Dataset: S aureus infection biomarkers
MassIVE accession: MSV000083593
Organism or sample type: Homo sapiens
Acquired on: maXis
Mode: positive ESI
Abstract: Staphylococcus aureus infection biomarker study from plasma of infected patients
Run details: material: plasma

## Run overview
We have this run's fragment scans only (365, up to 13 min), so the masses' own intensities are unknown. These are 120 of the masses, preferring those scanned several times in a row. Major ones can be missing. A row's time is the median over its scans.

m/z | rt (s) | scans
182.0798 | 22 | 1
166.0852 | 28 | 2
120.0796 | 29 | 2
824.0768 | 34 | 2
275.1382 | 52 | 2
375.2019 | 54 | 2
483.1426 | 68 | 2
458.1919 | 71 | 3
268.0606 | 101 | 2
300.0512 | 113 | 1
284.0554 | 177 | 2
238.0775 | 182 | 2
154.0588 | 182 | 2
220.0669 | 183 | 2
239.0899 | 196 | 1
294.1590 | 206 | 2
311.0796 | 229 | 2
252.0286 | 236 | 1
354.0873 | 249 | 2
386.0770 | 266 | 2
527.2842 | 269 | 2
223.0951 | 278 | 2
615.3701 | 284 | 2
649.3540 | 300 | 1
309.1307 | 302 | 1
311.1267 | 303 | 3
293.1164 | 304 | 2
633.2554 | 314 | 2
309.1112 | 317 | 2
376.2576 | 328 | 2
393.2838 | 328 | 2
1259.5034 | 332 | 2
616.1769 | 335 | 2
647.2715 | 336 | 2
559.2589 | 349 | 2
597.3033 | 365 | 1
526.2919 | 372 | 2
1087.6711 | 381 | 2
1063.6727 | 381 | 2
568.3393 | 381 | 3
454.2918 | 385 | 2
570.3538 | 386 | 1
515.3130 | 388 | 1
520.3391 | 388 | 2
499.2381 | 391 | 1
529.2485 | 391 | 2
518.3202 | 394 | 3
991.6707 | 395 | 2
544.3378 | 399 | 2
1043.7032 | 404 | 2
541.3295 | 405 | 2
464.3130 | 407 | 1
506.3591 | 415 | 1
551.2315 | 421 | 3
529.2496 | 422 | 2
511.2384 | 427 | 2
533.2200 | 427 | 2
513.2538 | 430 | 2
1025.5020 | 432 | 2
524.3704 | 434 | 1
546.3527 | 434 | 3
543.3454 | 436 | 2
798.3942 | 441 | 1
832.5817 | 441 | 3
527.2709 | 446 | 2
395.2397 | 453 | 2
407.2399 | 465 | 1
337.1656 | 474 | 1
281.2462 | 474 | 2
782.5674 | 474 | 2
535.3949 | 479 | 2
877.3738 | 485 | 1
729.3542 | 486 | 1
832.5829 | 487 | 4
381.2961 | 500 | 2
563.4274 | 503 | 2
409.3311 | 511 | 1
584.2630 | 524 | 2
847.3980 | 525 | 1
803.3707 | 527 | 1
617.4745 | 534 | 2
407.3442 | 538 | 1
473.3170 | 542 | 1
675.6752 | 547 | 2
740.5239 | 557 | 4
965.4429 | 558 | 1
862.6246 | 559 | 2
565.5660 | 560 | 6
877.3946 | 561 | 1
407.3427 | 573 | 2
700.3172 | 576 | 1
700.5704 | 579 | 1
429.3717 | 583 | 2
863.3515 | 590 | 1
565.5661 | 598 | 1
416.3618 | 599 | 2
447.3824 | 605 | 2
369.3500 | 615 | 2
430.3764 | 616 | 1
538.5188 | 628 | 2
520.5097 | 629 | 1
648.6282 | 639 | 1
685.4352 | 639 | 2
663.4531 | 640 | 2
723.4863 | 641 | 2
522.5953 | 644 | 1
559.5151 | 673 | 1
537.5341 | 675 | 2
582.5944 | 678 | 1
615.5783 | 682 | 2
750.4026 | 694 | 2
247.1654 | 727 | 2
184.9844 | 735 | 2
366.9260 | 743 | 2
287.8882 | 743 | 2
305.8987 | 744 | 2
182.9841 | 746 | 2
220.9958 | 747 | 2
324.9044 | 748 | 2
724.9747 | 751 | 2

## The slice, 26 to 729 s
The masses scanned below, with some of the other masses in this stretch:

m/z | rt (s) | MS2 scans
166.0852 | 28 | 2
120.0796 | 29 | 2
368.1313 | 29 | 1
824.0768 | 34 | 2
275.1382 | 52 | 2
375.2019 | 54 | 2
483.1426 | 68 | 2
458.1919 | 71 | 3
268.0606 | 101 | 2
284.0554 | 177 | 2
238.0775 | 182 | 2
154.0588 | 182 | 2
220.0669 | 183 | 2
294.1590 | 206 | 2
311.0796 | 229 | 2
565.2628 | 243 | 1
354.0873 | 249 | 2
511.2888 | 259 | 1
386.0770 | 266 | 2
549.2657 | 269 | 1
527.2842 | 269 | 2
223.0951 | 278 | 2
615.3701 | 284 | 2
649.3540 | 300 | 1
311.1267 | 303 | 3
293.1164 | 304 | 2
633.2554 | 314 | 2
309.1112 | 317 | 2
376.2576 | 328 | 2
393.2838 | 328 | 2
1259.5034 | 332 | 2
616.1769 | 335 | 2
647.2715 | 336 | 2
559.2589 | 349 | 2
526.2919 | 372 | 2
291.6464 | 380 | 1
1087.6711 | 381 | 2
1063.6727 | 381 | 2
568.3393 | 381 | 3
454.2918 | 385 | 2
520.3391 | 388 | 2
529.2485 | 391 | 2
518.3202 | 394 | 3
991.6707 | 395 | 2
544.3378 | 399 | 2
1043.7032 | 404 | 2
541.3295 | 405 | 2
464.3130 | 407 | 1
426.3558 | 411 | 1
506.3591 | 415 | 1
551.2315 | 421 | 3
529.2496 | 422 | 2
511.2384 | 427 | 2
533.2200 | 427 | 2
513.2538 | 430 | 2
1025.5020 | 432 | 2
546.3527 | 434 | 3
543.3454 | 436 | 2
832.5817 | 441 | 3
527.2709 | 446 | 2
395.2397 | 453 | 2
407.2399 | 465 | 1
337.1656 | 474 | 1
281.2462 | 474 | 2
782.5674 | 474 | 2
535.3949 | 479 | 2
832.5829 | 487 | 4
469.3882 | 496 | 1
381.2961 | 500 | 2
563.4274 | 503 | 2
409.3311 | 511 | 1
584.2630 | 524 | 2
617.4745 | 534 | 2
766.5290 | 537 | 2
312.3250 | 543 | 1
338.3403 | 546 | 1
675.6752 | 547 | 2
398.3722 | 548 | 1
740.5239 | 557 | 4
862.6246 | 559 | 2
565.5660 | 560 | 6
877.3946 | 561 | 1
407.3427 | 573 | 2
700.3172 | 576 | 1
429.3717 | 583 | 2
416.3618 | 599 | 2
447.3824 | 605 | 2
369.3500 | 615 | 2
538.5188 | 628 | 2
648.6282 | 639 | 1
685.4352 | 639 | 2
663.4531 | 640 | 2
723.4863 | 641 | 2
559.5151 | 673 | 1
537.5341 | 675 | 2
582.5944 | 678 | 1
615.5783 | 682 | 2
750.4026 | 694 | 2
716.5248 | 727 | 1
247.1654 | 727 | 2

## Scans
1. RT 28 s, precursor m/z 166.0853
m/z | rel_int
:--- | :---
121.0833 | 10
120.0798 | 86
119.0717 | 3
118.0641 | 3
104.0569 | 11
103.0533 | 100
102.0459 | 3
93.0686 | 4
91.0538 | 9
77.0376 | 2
Tentatively Phenylalanine, NC(Cc1ccccc1)C(=O)O (C9H11NO2, [M+H]+).
Ranked candidates for C9H11NO2 [M+H]+:
Phenylalanine, NC(Cc1ccccc1)C(=O)O (0.67)
something else (0.33)
Fragment ions:
91.0538: C7H7+ (loss of C2H5NO2)
93.0686: C7H9+ (loss of C2H3NO2)
103.0533: C8H7+ (loss of CH5NO2)
120.0798: C8H10N+ (loss of CH2O2)

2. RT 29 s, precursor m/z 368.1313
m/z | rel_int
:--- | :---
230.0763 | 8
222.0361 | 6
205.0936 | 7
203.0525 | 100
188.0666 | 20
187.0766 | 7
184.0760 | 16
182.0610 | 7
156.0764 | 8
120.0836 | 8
Tentative composition C15H23NNaO8+.
Fragment ions:
156.0764: C9H11NNa+
188.0666: C9H11NNaO2+ (loss of C6H12O6)
222.0361: C8H9NNaO5+ (loss of C7H14O3)
230.0763: C11H13NNaO3+ (loss of C4H10O5)

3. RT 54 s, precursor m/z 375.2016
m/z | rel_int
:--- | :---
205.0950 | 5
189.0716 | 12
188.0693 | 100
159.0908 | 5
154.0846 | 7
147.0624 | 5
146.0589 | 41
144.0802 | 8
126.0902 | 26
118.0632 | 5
Tentative formulas, best first: C19H27N4O4+, score 0.15. Small ions: 159.0908 C10H11N2+, 144.0802 C10H10N+.

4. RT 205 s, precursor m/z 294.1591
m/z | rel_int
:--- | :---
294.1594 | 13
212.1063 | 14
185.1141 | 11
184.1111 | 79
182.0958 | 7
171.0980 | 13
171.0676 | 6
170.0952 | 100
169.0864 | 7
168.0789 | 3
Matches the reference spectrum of ondansetron. Formula C18H19N3O, ion [M+H]+, structure Cc1nccn1CC1CCc2c(c3ccccc3n2C)C1=O.
Fragment ions:
168.0789: C12H10N+ (loss of C6H10N2O)
170.0952: C12H12N+ (loss of C6H8N2O)
182.0958: C13H12N+ (loss of C5H8N2O)
184.1111: C13H14N+ (loss of C5H6N2O)
212.1063: C14H14NO+ (*CC1CCc2c(c3ccccc3n2C)C1=O)
294.1594: C18H20N3O+ precursor

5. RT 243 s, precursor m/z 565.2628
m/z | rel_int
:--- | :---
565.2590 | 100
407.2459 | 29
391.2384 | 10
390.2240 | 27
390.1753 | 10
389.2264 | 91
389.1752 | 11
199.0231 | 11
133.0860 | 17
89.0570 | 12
Ion C27H42NaO11+, likely [M+Na]+ of C27H42O11; structure open.
Ranked candidates for C27H42O11 [M+Na]+:
Cortolone-3-glucuronide, CC12CC(OC3OC(C(=O)O)C(O)C(O)C3O)CCC1CCC1C2C(=O)CC2(C)C1CCC2(O)C(O)CO (0.21)
CC12CCC(O)CC1CCC1C2C(O)CC2(C)C1CCC2(O)C(=O)COC1OC(C(=O)O)C(O)C(O)C1O (0.11)
CC12CCC(OC3OC(C(=O)O)C(O)C(O)C3O)CC1CCC1C2C(O)CC2(C)C1CCC2(O)C(=O)CO (0.08)
CC12CC(=O)C(OC3OC(C(=O)O)C(O)C(O)C3O)CC1CCC1C2C(O)CC2(C)C1CCC2(O)CCO (0.05)
something else (0.55)
Fragment ions:
133.0860: C6H13O3+
199.0231: C8H7O6+
389.1752: C16H30NaO9+ (loss of C11H12O2)
389.2264: C21H34NaO5+ (loss of C6H8O6)
565.2590: C27H42NaO11+ precursor

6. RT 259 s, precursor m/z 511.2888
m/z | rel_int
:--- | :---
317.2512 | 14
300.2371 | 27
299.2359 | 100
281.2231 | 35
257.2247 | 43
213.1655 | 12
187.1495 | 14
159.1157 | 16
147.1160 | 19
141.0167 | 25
Ion C27H43O9+, likely [M+H]+ of C27H42O9; structure open.
Ranked candidates for C27H42O9 [M+H]+:
17alpha-hydroxypregnanolone glucuronide, CC(=O)C1(O)CCC2C3CCC4CC(OC5OC(C(=O)O)C(O)C(O)C5O)CCC4(C)C3CCC21C (0.41)
CC12CCC(O)CC1CCC1C2CCC2(C)C(C(=O)COC3OC(C(=O)O)C(O)C(O)C3O)CCC12 (0.06)
something else (0.53)
Fragment ions:
141.0167: C6H5O4+
147.1160: C11H15+
159.1157: C12H15+
257.2247: C19H29+
281.2231: C21H29+
299.2359: C21H31O+

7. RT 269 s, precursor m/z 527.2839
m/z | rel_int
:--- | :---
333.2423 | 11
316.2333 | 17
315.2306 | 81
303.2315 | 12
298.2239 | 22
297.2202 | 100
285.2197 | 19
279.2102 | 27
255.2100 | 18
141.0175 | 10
Ion C27H43O10+, likely [M+H]+ of C27H42O10; structure open. Likely class: Steroids and steroid derivatives.
Ranked candidates for C27H42O10 [M+H]+:
CC12CCC(O)CC1CCC1C2CCC2(C)C1CCC2(O)C(=O)COC1OC(C(=O)O)C(O)C(O)C1O (0.15)
CC12CCC(OC3OC(C(=O)O)C(O)C(O)C3O)CC1CCC1C2CCC2(C)C1CCC2(O)C(=O)CO (0.07)
CC12CC(=O)C3C(CCC4CC(OC5OC(C(=O)O)C(O)C(O)C5O)CCC43C)C1CCC2C(O)CO (0.07)
something else (0.71)
Fragment ions:
141.0175: C6H5O4+
255.2100: C19H27+
279.2102: C21H27+
285.2197: C20H29O+
297.2202: C21H29O+
303.2315: C20H31O2+
315.2306: C21H31O2+
333.2423: C21H33O3+ (loss of C6H10O7)

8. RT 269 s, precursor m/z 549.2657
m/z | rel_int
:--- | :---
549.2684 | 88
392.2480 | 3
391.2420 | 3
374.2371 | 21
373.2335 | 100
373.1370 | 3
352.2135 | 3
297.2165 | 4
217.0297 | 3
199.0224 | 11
Elutes with scan 7, and together they fit one molecule, C27H42O10, as [M+H]+ there and [M+Na]+ here. So this ion is probably C27H42NaO10+.
Fragment ions:
199.0224: C8H7O6+
217.0297: C6H10NaO7+
297.2165: C19H30NaO+
373.2335: C21H34NaO4+ (loss of C6H8O6)
391.2420: C21H36NaO5+ (loss of C6H6O5)
549.2684: C27H42NaO10+ precursor

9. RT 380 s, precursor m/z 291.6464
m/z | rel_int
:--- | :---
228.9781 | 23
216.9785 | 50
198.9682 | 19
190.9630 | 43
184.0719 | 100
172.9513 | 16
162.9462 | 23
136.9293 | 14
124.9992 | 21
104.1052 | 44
No confident match or formula.

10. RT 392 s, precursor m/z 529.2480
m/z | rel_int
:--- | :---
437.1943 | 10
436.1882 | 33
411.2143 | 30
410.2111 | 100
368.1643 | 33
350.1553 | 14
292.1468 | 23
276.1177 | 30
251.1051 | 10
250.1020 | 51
Likely COC(=O)CC(O)CCn1c(-c2ccc(F)cc2)c(-c2ccccc2)c(C(=O)Nc2ccccc2)c1C(C)C (C32H33FN2O4, [M+H]+).
Ranked candidates for C32H33FN2O4 [M+H]+:
COC(=O)CC(O)CCn1c(-c2ccc(F)cc2)c(-c2ccccc2)c(C(=O)Nc2ccccc2)c1C(C)C (0.76)
something else (0.24)
Fragment ions:
250.1020: C17H13FN+
276.1177: C19H15FN+
292.1468: C20H19FN+
350.1553: C22H21FNO2+ (loss of C10H13NO2)

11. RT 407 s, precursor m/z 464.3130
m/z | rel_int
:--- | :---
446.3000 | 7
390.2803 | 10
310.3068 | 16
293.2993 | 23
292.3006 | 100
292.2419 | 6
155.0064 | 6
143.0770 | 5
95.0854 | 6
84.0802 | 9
Tentative composition C23H47NO6P+. A better scan would help confirm this.

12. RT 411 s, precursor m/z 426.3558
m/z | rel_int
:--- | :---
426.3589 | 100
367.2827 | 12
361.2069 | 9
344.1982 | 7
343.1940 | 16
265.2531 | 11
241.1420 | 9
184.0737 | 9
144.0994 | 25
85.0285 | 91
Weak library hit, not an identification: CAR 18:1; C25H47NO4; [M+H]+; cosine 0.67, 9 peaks. Tentative formulas, best first: C25H48NO4+, score 0.26. Mass differences fit C3H9N to 367.2827. Small ions: 85.0285 C4H5O2+.

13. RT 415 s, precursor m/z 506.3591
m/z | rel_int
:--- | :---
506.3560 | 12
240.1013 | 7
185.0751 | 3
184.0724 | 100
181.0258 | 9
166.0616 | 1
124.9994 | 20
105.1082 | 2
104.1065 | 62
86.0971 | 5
Tentatively the lipid LPC O-18:2 (C26H52NO6P, [M+H]+).
Fragment ions:
86.0971: C5H12N+
104.1065: C5H14NO+
124.9994: C2H6O4P+
181.0258: C5H10O5P+
184.0724: C5H15NO4P+
506.3560: C26H53NO6P+ precursor

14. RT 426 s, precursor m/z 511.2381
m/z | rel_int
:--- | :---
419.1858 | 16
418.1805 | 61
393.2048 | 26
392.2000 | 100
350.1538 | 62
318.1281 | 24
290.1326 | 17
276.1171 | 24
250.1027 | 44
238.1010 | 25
Tentative composition C32H32FN2O3+. A better scan would help confirm this.
Ranked candidates:
COC(=O)CC(O)CCn1c(-c2ccc(F)cc2)c(-c2ccccc2)c(C(=O)Nc2ccccc2)c1C(C)C as [M+H-H2O]+ (0.28)
CC(C)c1c(C(=O)Nc2ccccc2)c(-c2ccccc2)c(-c2ccc(F)cc2)n1CCC1CCC(=O)O1 as [M+H]+ (0.09)
something else (0.63)
Fragment ions:
238.1010: C16H13FN+
250.1027: C17H13FN+
276.1171: C19H15FN+
290.1326: C20H17FN+

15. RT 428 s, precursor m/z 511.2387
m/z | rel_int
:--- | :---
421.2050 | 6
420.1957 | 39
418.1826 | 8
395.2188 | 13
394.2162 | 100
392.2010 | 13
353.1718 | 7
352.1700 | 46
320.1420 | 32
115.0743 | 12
Tentative composition C32H32FN2O3+. A better scan would help confirm this.
Ranked candidates:
COC(=O)CC(O)CCn1c(-c2ccc(F)cc2)c(-c2ccccc2)c(C(=O)Nc2ccccc2)c1C(C)C as [M+H-H2O]+ (0.28)
CC(C)c1c(C(=O)Nc2ccccc2)c(-c2ccccc2)c(-c2ccc(F)cc2)n1CCC1CCC(=O)O1 as [M+H]+ (0.09)
something else (0.63)
Fragment ions:
115.0743: C6H11O2+
421.2050: C29H26FN2+ (loss of C3H6O3)

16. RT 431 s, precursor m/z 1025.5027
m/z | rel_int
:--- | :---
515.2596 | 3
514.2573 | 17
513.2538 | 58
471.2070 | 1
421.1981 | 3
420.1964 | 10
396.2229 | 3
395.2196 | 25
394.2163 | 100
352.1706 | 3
Ion C64H67F2N4O6+, likely [2M+H]+ of C32H33FN2O3; structure open. Another ion of the same compound would help confirm this.

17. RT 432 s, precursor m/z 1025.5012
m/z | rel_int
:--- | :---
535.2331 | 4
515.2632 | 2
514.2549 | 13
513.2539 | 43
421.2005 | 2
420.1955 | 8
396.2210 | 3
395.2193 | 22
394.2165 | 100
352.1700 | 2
Ion C64H67F2N4O6+, likely [2M+H]+ of C32H33FN2O3; structure open. Another ion of the same compound would help confirm this.

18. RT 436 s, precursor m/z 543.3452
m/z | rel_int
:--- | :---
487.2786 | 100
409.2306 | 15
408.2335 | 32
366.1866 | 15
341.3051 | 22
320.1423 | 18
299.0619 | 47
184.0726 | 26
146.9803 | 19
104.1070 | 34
Mass differences fit C4H8 to 487.2786. Small ions: 104.1070 C5H14NO+. Possible markers: 104.1070 (choline).

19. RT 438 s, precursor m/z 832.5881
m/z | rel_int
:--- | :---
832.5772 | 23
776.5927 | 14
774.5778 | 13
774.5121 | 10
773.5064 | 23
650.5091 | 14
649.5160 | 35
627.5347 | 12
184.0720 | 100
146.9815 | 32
Tentative composition C46H84NNaO8P+.
Fragment ions:
146.9815: C2H5NaO4P+
773.5064: C43H75NaO8P+ (loss of C3H9N)
832.5772: C46H84NNaO8P+ precursor

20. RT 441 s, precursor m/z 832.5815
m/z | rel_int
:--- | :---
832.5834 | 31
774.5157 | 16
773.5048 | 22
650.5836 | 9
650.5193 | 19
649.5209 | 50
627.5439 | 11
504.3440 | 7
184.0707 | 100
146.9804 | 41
Tentative composition C46H84NNaO8P+.
Fragment ions:
146.9804: C2H5NaO4P+
504.3440: C26H51NO6P+
773.5048: C43H75NaO8P+ (loss of C3H9N)
774.5157: C43H76NaO8P+•
832.5834: C46H84NNaO8P+ precursor

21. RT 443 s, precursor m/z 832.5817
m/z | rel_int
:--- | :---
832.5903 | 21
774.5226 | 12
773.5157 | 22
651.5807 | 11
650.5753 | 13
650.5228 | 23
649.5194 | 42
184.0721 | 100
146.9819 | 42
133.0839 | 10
Tentative composition C46H84NNaO8P+.
Fragment ions:
146.9819: C2H5NaO4P+
649.5194: C43H69O4+

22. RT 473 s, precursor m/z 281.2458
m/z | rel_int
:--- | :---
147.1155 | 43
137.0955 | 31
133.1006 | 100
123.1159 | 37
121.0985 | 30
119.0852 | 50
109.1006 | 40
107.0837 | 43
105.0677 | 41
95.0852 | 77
Composition C18H33O2+; not identified further. A better scan would help confirm this.
Fragment ions:
95.0852: C7H11+ (loss of C11H22O2)
109.1006: C8H13+ (loss of C10H20O2)
119.0852: C9H11+
123.1159: C9H15+ (loss of C9H18O2)
133.1006: C10H13+
137.0955: C9H13O+ (loss of C9H20O)
147.1155: C11H15+

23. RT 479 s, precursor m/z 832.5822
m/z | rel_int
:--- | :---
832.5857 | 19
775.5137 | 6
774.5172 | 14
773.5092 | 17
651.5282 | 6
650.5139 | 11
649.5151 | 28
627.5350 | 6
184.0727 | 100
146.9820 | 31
Tentative composition C46H84NNaO8P+. Likely class: Glycerophospholipids.
Fragment ions:
146.9820: C2H5NaO4P+
773.5092: C43H75NaO8P+ (loss of C3H9N)
774.5172: C43H76NaO8P+•
832.5857: C46H84NNaO8P+ precursor

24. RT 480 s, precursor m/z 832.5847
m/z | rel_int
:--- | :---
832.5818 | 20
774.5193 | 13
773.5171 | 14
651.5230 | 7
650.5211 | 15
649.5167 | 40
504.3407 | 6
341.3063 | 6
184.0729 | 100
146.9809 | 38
Tentative composition C46H84NNaO8P+.
Fragment ions:
146.9809: C2H5NaO4P+
832.5818: C46H84NNaO8P+ precursor

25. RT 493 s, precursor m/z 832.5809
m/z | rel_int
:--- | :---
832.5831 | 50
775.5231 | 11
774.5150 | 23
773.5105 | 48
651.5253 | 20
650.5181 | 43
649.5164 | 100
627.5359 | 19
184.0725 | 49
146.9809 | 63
Tentative composition C46H84NNaO8P+.
Fragment ions:
146.9809: C2H5NaO4P+
775.5231: C43H77NaO8P+ (loss of C3H7N)
832.5831: C46H84NNaO8P+ precursor

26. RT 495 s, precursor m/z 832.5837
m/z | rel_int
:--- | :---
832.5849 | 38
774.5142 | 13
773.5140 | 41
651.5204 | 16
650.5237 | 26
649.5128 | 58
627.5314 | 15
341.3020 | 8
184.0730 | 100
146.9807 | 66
Tentative composition C46H84NNaO8P+.
Fragment ions:
146.9807: C2H5NaO4P+
341.3020: C21H41O3+
774.5142: C43H76NaO8P+•
832.5849: C46H84NNaO8P+ precursor

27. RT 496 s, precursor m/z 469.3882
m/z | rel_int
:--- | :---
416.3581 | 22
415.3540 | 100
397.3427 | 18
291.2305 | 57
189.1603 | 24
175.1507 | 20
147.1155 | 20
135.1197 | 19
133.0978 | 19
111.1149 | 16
Tentative composition C28H53O5+. A better scan would help confirm this. Much of the strong signal is not assigned to this ion.

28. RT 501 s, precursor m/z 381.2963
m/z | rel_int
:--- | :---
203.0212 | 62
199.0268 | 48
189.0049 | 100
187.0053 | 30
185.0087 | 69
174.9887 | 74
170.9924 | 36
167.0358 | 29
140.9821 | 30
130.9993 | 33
Tentative composition C21H42NaO4+. Another ion of the same compound would help confirm this. Much of the strong signal is not assigned to this ion.

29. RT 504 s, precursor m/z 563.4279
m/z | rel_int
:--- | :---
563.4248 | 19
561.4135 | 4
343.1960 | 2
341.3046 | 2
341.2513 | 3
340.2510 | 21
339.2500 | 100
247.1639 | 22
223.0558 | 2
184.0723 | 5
Tentative composition C32H60NaO6+.
Fragment ions:
247.1639: C14H24NaO2+
563.4248: C32H60NaO6+ precursor

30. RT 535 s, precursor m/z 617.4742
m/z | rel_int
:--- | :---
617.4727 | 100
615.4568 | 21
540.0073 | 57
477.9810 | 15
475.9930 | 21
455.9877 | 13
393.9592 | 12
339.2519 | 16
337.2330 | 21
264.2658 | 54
Tentative composition C36H66NaO6+. A better scan would help confirm this. Much of the strong signal is not assigned to this ion.

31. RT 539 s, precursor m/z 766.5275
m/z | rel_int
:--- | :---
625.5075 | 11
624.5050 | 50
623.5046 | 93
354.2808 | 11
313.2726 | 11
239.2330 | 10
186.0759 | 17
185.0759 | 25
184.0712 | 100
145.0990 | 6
Tentative composition C43H75NO8P+. The selected precursor is its M+2 isotope peak.

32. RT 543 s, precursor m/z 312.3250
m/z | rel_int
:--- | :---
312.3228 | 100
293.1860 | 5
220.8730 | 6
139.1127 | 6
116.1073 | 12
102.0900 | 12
Ion C20H42NO+, likely [M+H]+ of C20H41NO; structure open.
Ranked candidates for C20H41NO [M+H]+:
Icosanamide, CCCCCCCCCCCCCCCCCCCC(N)=O (0.11)
N,N-dimethyloctadecanamide, CCCCCCCCCCCCCCCCCC(=O)N(C)C (0.05)
N-butylhexadecanamide, CCCCCCCCCCCCCCCC(=O)NCCCC (0.04)
N-pentadecylpentanamide, CCCCCCCCCCCCCCCNC(=O)CCCC (0.03)
something else (0.77)
Fragment ions:
102.0900: C5H12NO+
116.1073: C6H14NO+ (loss of C14H28)
312.3228: C20H42NO+ precursor

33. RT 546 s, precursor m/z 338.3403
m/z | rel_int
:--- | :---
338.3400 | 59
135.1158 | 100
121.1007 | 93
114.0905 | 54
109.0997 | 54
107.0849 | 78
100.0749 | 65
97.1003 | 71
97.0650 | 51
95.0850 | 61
Level 3: C22H43NO | [M+H]+ | FA 22:1 amide or isomer.
Fragment ions:
95.0850: C7H11+
97.1003: C7H13+
100.0749: C5H10NO+
107.0849: C8H11+
109.0997: C8H13+
114.0905: C6H12NO+
121.1007: C9H13+
135.1158: C10H15+
338.3400: C22H44NO+ precursor

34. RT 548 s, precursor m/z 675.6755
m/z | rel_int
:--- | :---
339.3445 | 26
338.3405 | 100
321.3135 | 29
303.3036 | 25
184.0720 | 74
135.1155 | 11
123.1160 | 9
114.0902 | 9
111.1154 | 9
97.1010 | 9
Appears at about the same time as scan 33, and the two masses fit one molecule, C22H43NO, as [M+H]+ there and [2M+H]+ here. Going by this scan only: The ion at 338.3405 would be the monomer if this is a proton-bound dimer. Small ions: 135.1155 C10H15+, 123.1160 C9H15+, 111.1154 C8H15+, 97.1010 C7H13+.

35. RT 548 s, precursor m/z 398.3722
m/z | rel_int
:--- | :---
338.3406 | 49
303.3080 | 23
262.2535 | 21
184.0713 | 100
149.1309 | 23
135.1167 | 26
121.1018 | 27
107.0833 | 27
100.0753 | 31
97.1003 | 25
Small ions: 135.1167 C10H15+, 97.1003 C7H13+.

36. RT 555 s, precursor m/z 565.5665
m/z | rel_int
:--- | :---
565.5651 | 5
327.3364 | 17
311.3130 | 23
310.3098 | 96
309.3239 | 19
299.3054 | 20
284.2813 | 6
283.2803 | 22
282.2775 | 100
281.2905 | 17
[M+H]+ of C36H72N2O2; probably N-[2-(hexadecanoylamino)ethyl]octadecanamide, CCCCCCCCCCCCCCCCCC(=O)NCCNC(=O)CCCCCCCCCCCCCCC or a near isomer.
Fragment ions:
282.2775: C18H36NO+
299.3054: C18H39N2O+
309.3239: C20H41N2+
310.3098: C20H40NO+
327.3364: C20H43N2O+
565.5651: C36H73N2O2+ precursor

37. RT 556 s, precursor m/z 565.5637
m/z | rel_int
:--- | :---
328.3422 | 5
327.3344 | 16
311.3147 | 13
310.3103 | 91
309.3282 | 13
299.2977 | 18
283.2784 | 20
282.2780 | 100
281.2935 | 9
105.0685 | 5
[M+H]+ of C36H72N2O2; probably N-[2-(hexadecanoylamino)ethyl]octadecanamide, CCCCCCCCCCCCCCCCCC(=O)NCCNC(=O)CCCCCCCCCCCCCCC or a near isomer.
Fragment ions:
105.0685: C8H9+
281.2935: C18H37N2+
282.2780: C18H36NO+
310.3103: C20H40NO+
327.3344: C20H43N2O+

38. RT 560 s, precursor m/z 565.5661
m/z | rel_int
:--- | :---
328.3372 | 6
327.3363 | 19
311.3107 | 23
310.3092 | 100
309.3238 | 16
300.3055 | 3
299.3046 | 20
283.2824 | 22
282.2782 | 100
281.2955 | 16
[M+H]+ of C36H72N2O2; probably N-[2-(hexadecanoylamino)ethyl]octadecanamide, CCCCCCCCCCCCCCCCCC(=O)NCCNC(=O)CCCCCCCCCCCCCCC or a near isomer. Likely class: Fatty Acyls.
Fragment ions:
281.2955: C18H37N2+
282.2782: C18H36NO+
299.3046: C18H39N2O+
309.3238: C20H41N2+
310.3092: C20H40NO+
327.3363: C20H43N2O+

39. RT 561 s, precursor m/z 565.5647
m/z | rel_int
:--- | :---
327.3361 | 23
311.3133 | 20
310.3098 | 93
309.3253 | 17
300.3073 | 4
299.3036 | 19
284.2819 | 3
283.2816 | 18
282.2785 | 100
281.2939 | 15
[M+H]+ of C36H72N2O2; probably N-[2-(hexadecanoylamino)ethyl]octadecanamide, CCCCCCCCCCCCCCCCCC(=O)NCCNC(=O)CCCCCCCCCCCCCCC or a near isomer.
Fragment ions:
281.2939: C18H37N2+
282.2785: C18H36NO+
299.3036: C18H39N2O+
309.3253: C20H41N2+
310.3098: C20H40NO+
327.3361: C20H43N2O+

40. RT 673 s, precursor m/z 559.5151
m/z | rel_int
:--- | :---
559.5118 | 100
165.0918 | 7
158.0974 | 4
Composition C34H68N2NaO2+; not identified further. Another ion of the same compound would help confirm this.

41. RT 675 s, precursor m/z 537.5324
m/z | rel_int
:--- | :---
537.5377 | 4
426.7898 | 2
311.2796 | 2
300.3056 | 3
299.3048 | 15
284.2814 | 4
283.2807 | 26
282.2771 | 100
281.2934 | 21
[M+H]+ of C34H68N2O2; a weak lead is N-[2-(hexadecanoylamino)ethyl]hexadecanamide, CCCCCCCCCCCCCCCC(=O)NCCNC(=O)CCCCCCCCCCCCCCC or something close to it.
Fragment ions:
281.2934: C18H37N2+
282.2771: C18H36NO+
299.3048: C18H39N2O+
537.5377: C34H69N2O2+ precursor

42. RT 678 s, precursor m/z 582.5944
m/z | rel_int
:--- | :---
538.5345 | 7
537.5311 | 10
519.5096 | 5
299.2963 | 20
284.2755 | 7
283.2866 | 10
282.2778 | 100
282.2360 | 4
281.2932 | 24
[M+NH4]+ of C36H72N2O2; a weak lead is N-[2-(hexadecanoylamino)ethyl]octadecanamide, CCCCCCCCCCCCCCCCCC(=O)NCCNC(=O)CCCCCCCCCCCCCCC or something close to it.
Fragment ions:
281.2932: C18H37N2+
282.2778: C18H36NO+
537.5311: C34H69N2O2+ (loss of C2H7N)

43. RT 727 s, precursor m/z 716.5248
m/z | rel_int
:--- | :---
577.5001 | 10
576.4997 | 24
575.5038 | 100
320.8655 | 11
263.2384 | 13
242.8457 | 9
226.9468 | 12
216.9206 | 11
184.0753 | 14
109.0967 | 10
Tentative composition C39H75NO8P+.
Fragment ions:
184.0753: C12H10NO+
575.5038: C37H67O4+ (loss of C2H8NO4P)

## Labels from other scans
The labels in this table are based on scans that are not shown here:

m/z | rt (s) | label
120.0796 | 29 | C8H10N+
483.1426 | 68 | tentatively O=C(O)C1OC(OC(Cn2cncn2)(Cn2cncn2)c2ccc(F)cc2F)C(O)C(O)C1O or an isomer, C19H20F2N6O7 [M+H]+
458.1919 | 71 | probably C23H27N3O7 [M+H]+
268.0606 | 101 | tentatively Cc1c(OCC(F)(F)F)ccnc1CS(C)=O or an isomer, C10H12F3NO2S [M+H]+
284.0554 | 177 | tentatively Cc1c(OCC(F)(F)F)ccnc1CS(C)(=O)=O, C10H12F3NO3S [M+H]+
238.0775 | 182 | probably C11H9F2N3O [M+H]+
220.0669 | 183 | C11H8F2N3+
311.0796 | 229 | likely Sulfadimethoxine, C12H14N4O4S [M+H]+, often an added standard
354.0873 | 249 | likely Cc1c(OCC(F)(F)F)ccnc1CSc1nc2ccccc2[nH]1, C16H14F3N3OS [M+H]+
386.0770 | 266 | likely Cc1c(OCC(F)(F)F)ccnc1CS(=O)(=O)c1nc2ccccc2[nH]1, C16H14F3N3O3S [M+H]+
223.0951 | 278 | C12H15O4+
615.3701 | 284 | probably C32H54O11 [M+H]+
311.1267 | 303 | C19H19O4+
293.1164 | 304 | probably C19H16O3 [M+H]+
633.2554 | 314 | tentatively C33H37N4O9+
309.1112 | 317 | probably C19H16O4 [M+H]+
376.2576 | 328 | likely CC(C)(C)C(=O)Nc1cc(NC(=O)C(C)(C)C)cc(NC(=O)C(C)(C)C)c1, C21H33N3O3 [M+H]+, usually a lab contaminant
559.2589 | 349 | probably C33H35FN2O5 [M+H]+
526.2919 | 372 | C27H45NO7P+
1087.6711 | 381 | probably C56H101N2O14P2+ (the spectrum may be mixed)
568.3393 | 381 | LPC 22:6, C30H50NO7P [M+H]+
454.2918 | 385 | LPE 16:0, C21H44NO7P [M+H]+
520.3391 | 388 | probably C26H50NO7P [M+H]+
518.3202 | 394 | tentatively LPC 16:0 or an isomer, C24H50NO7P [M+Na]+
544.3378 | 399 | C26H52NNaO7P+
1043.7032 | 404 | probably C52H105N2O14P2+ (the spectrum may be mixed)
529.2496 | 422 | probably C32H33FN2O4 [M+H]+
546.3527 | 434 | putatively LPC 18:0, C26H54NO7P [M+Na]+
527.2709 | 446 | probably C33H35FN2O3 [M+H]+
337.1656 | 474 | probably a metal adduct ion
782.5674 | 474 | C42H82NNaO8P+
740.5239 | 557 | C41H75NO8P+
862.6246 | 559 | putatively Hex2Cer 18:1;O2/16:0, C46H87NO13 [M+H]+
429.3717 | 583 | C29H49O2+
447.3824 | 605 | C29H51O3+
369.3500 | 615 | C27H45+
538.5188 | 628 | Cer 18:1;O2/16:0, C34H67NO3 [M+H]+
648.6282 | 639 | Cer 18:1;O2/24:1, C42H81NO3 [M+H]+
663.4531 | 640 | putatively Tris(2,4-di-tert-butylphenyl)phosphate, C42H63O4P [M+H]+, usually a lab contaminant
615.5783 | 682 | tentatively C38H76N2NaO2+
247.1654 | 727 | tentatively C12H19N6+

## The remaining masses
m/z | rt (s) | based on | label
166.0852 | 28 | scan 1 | tentatively Phenylalanine, C9H11NO2 [M+H]+
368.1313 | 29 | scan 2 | tentatively C15H23NNaO8+
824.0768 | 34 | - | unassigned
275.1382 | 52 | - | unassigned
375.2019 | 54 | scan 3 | unassigned
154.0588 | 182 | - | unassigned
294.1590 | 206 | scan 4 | putatively ondansetron, C18H19N3O [M+H]+
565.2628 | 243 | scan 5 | probably C27H42O11 [M+Na]+
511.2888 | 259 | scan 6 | probably C27H42O9 [M+H]+
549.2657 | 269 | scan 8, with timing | probably [M+Na]+ of the molecule that gives 527.2842 (C27H42O10)
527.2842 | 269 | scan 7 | probably C27H42O10 [M+H]+
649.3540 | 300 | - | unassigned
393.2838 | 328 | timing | probably [M+NH4]+ of the molecule that gives 376.2576 (C21H33N3O3), usually a lab contaminant
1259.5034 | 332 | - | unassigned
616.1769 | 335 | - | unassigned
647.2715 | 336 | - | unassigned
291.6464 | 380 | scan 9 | unassigned
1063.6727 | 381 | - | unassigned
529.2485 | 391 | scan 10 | likely COC(=O)CC(O)CCn1c(-c2ccc(F)cc2)c(-c2ccccc2)c(C(=O)Nc2ccccc2)c1C(C)C, C32H33FN2O4 [M+H]+
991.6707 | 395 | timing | probably [2M+H]+ of the molecule that gives 518.3202 (tentatively LPC 16:0 or an isomer)
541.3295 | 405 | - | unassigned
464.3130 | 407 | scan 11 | tentatively C23H47NO6P+
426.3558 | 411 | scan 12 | unassigned
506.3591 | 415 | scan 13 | tentatively LPC O-18:2, C26H52NO6P [M+H]+
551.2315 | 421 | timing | probably [M+Na]+ of the molecule that gives 529.2496 (C32H33FN2O4)
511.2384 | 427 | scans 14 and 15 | tentatively C32H32FN2O3+
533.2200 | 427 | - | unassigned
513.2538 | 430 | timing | probably [M+H]+ of the molecule that gives 1025.5020 (C32H33FN2O3)
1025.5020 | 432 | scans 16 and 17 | probably C32H33FN2O3 [2M+H]+
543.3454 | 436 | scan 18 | unassigned
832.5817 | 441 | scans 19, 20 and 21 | tentatively C46H84NNaO8P+
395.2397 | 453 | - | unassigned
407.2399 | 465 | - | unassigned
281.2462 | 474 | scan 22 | probably C18H33O2+
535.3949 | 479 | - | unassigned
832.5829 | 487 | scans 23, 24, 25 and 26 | tentatively C46H84NNaO8P+
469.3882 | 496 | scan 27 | tentatively C28H53O5+ (the spectrum may be mixed)
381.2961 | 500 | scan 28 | tentatively C21H42NaO4+ (the spectrum may be mixed)
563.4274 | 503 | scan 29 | tentatively C32H60NaO6+
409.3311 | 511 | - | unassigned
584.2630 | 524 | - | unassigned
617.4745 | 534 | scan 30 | tentatively C36H66NaO6+ (the spectrum may be mixed)
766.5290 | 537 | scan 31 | perhaps an isotope peak of C43H75NO8P+
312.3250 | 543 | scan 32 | probably C20H41NO [M+H]+
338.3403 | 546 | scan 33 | tentatively FA 22:1 amide or an isomer, C22H43NO [M+H]+, usually a lab contaminant
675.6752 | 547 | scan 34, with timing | probably [2M+H]+ of the molecule that gives 338.3403 (tentatively FA 22:1 amide or an isomer), usually a lab contaminant
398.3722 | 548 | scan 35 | unassigned
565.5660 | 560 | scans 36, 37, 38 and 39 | likely N-[2-(hexadecanoylamino)ethyl]octadecanamide or an isomer, C36H72N2O2 [M+H]+, usually a lab contaminant
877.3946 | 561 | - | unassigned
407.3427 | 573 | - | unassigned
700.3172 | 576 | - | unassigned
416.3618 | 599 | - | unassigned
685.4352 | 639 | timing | probably [M+Na]+ of the molecule that gives 663.4531 (putatively Tris(2,4-di-tert-butylphenyl)phosphate), usually a lab contaminant
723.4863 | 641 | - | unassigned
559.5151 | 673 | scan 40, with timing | probably [M+Na]+ of the molecule that gives 537.5341 (tentatively N-[2-(hexadecanoylamino)ethyl]hexadecanamide or an isomer), usually a lab contaminant
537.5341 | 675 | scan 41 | tentatively N-[2-(hexadecanoylamino)ethyl]hexadecanamide or an isomer, C34H68N2O2 [M+H]+, usually a lab contaminant
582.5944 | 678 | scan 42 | tentatively N-[2-(hexadecanoylamino)ethyl]octadecanamide or an isomer, C36H72N2O2 [M+NH4]+, usually a lab contaminant
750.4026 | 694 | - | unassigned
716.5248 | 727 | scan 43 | tentatively C39H75NO8P+

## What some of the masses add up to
- At 269 s, 2 masses probably come from one molecule, C27H42O10: 527.2842 [M+H]+ and 549.2657 [M+Na]+.
- At 328 s, 2 masses probably come from one molecule, likely CC(C)(C)C(=O)Nc1cc(NC(=O)C(C)(C)C)cc(NC(=O)C(C)(C)C)c1 (C21H33N3O3), usually a lab contaminant: 376.2576 [M+H]+ and 393.2838 [M+NH4]+.
- At 394 s, 2 masses probably come from one molecule, tentatively LPC 16:0 or an isomer (C24H50NO7P): 518.3202 [M+Na]+ and 991.6707 [2M+H]+.
- At 422 s, 2 masses probably come from one molecule, C32H33FN2O4: 529.2496 [M+H]+ and 551.2315 [M+Na]+.
- At 432 s, 2 masses probably come from one molecule, C32H33FN2O3: 1025.5020 [2M+H]+ and 513.2538 [M+H]+.
- At 546 s, 2 masses probably come from one molecule, tentatively FA 22:1 amide or an isomer (C22H43NO), usually a lab contaminant: 338.3403 [M+H]+ and 675.6752 [2M+H]+.
- At 640 s, 2 masses probably come from one molecule, putatively Tris(2,4-di-tert-butylphenyl)phosphate (C42H63O4P), usually a lab contaminant: 663.4531 [M+H]+ and 685.4352 [M+Na]+.
- At 675 s, 2 masses probably come from one molecule, tentatively N-[2-(hexadecanoylamino)ethyl]hexadecanamide or an isomer (C34H68N2O2), usually a lab contaminant: 537.5341 [M+H]+ and 559.5151 [M+Na]+.